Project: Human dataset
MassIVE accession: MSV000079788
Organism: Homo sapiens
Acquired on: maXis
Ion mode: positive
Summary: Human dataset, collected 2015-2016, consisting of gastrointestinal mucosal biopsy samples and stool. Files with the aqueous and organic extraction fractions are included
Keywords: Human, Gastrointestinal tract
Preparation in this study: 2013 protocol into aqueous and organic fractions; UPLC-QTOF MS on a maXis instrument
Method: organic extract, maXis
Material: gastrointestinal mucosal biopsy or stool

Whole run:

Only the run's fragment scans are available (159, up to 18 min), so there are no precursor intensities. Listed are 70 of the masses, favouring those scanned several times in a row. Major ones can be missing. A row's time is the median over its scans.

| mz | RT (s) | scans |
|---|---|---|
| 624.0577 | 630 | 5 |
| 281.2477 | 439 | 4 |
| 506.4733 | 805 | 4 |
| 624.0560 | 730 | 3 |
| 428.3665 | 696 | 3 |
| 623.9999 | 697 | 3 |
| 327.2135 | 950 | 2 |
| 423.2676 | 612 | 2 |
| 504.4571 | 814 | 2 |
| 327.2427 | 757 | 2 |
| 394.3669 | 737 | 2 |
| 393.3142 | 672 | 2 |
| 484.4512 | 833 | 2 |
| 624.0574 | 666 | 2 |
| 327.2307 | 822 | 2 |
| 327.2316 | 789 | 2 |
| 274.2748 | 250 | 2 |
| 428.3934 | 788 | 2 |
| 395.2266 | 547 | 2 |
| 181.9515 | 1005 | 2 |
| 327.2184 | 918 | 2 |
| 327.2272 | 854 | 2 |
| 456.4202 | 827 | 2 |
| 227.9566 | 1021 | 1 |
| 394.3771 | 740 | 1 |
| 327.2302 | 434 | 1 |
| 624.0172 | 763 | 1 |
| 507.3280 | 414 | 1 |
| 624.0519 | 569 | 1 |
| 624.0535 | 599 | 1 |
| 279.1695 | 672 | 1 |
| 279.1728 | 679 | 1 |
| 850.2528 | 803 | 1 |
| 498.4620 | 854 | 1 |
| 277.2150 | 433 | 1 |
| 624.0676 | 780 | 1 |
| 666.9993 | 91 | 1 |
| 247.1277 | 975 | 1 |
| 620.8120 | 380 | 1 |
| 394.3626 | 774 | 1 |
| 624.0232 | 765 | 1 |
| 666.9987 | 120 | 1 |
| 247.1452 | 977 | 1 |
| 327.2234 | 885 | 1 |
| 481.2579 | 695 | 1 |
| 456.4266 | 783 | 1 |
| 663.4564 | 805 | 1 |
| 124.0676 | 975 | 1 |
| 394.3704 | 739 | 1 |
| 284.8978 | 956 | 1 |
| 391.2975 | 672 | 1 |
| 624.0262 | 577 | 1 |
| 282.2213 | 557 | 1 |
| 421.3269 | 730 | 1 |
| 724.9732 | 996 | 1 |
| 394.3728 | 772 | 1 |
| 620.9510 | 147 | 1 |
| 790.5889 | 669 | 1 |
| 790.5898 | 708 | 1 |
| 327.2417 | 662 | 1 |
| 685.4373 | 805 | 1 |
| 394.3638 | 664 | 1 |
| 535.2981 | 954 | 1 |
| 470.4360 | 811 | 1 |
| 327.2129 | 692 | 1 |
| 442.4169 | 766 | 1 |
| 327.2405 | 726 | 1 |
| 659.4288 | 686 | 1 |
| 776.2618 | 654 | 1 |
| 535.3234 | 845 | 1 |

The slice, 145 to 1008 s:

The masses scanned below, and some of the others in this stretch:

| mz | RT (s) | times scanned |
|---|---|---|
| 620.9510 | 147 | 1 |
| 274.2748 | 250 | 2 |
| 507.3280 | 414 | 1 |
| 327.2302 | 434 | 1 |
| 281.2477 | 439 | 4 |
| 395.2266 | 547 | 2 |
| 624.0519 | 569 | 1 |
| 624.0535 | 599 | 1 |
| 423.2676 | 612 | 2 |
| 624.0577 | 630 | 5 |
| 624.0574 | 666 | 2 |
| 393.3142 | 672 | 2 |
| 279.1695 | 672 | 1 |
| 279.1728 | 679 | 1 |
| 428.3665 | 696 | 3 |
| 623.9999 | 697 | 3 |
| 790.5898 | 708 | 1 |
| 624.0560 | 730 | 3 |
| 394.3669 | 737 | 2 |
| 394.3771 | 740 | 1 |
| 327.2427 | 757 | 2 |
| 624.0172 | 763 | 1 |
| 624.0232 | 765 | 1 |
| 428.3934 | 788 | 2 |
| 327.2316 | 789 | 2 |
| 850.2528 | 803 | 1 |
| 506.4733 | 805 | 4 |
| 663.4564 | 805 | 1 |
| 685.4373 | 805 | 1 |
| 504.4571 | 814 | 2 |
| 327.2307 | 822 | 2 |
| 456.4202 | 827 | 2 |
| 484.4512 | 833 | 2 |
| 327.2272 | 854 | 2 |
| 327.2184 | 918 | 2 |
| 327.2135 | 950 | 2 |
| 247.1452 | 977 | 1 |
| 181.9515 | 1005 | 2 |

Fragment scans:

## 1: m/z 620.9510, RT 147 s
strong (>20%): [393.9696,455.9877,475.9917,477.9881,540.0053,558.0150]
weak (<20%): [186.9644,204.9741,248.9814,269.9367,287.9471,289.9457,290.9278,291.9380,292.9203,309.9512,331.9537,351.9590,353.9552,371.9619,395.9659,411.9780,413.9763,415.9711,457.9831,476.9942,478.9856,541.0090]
Likely inorganic or metal-containing ion. (p = 0.80)

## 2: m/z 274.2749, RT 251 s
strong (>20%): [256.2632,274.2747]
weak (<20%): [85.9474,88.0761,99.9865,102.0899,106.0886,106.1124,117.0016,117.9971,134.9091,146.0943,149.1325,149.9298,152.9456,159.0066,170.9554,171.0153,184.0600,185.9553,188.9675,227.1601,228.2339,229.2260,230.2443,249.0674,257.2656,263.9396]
Best ion formula, uncertain: C16H36NO2+.

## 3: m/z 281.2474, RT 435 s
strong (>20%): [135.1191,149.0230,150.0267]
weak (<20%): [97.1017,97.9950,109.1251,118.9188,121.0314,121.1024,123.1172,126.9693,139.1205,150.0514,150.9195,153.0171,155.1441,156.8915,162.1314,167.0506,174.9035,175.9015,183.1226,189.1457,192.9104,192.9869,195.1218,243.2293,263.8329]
Best ion formula, uncertain: C18H33O2+. Much of the strong signal is not assigned to this ion.

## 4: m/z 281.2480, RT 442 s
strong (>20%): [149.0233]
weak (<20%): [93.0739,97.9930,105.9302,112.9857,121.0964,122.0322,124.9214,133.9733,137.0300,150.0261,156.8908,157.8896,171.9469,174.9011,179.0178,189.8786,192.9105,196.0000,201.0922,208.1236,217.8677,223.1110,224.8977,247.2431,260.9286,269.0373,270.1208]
Best ion formula, uncertain: C18H33O2+. A better scan would help confirm this. Much of the strong signal is not assigned to this ion.

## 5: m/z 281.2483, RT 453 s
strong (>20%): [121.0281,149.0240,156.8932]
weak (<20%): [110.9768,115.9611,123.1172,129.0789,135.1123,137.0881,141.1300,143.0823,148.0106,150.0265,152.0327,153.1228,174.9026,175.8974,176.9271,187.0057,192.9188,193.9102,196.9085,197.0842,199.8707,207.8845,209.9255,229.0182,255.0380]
Best ion formula, uncertain: C18H33O2+. A better scan would help confirm this. Much of the strong signal is not assigned to this ion.

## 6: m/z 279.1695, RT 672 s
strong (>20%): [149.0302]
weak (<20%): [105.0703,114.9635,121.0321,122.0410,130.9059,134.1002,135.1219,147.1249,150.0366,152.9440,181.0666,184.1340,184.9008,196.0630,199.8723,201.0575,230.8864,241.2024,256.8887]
No annotation.

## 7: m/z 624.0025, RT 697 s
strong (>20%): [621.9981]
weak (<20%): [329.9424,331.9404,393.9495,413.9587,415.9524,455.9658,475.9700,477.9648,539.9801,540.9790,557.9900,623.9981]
Likely inorganic or metal-containing ion. (p = 0.80)

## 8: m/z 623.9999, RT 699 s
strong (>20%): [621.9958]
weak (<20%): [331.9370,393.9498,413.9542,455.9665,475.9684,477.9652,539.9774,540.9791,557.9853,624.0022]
Likely inorganic or metal-containing ion. (p = 0.80)

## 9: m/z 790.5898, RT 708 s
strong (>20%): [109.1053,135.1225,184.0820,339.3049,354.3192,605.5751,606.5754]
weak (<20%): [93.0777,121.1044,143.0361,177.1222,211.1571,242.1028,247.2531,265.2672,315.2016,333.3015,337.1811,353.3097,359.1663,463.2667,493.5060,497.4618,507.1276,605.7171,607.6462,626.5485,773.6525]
Best ion formula, uncertain: C43H85NO9P+. A better scan would help confirm this.

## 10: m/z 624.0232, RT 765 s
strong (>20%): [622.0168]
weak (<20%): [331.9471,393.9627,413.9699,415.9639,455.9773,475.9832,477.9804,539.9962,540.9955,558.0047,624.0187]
Likely inorganic or metal-containing ion. (p = 0.80)

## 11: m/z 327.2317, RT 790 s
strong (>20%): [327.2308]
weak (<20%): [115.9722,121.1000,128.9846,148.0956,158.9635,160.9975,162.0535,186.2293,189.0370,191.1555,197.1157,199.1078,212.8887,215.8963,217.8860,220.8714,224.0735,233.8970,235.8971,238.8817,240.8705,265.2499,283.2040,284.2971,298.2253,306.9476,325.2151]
Best ion formula, uncertain: C22H31O2+.

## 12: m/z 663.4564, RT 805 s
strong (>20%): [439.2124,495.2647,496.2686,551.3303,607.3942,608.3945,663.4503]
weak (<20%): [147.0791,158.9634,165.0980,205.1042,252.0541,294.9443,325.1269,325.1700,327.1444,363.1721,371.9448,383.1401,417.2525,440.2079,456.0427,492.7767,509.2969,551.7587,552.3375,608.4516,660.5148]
Level 3: C42H63O4P | [M+H]+ | Tris(2,4-di-tert-butylphenyl)phosphate or isomer | CC(C)(C)c1ccc(OP(=O)(Oc2ccc(C(C)(C)C)cc2C(C)(C)C)Oc2ccc(C(C)(C)C)cc2C(C)(C)C)c(C(C)(C)C)c1.
Peak assignments:
- 663.4503 = C42H64O4P+ precursor
- 607.3942 = C38H56O4P+ (C4H8 lost)
- 551.3303 = C34H48O4P+ (C8H16 lost)
- 495.2647 = C30H40O4P+ (C12H24 lost)
- 383.1401 = C22H24O4P+

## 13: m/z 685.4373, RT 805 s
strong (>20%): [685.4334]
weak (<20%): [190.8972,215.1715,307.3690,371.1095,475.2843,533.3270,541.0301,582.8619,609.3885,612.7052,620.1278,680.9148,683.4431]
Appears at about the same time as scan 12, and the two masses fit one molecule, C42H63O4P, as [M+H]+ there and [M+Na]+ here. The ion is then C42H63NaO4P+.

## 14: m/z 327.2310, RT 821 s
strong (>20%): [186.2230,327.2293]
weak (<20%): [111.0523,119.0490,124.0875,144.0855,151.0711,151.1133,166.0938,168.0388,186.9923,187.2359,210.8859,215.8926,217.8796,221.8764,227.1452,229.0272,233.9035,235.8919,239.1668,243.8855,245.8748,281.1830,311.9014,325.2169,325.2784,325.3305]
Best ion formula, uncertain: C22H31O2+. A better scan would help confirm this.

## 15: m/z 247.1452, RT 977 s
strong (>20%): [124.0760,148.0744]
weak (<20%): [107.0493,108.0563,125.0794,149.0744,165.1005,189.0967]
The ion at 124.0760 would be the monomer if this is a proton-bound dimer. Candidate ion formulas, none certain: C14H19N2O2+, score 0.20.

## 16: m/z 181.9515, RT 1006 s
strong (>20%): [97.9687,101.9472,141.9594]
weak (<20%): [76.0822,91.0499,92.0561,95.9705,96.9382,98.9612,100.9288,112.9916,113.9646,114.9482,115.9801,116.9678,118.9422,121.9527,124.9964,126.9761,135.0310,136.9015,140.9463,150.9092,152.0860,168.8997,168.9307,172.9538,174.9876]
Likely inorganic or metal-containing ion. A better scan would help confirm this. (p = 0.76)

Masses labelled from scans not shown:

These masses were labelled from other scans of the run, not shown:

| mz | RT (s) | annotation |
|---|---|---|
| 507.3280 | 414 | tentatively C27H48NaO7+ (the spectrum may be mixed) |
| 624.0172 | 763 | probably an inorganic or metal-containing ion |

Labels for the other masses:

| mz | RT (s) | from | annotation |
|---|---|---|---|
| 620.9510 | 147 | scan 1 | probably an inorganic or metal-containing ion |
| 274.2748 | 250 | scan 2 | tentatively C16H36NO2+ |
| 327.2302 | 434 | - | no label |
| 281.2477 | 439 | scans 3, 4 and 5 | tentatively C18H33O2+ (the spectrum may be mixed) |
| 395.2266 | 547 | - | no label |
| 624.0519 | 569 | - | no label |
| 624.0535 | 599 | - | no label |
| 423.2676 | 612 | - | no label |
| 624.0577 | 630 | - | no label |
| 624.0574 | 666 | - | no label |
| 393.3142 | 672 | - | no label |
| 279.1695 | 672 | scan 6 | no label |
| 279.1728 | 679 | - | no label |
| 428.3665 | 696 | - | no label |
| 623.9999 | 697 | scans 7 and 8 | probably an inorganic or metal-containing ion |
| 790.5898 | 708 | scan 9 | tentatively C43H85NO9P+ |
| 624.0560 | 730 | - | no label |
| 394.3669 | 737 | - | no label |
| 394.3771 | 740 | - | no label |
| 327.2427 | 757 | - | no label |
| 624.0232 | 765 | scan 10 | probably an inorganic or metal-containing ion |
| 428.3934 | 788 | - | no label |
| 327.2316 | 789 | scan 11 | tentatively C22H31O2+ |
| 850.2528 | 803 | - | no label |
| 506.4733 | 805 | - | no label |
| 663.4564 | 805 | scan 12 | tentatively Tris(2,4-di-tert-butylphenyl)phosphate or an isomer, C42H63O4P [M+H]+, usually a lab contaminant |
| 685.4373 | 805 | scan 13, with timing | probably [M+Na]+ of the molecule that gives 663.4564 (tentatively Tris(2,4-di-tert-butylphenyl)phosphate or an isomer), usually a lab contaminant |
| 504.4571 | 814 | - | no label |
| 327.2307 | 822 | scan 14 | tentatively C22H31O2+ |
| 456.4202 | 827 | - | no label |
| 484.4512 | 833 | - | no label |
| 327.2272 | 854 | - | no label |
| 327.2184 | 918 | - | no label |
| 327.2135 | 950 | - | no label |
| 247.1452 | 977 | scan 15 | no label |
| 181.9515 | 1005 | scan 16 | probably an inorganic or metal-containing ion |

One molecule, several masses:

- At 805 s, 2 masses probably come from one molecule, tentatively Tris(2,4-di-tert-butylphenyl)phosphate or an isomer (C42H63O4P), usually a lab contaminant: 663.4564 [M+H]+ and 685.4373 [M+Na]+.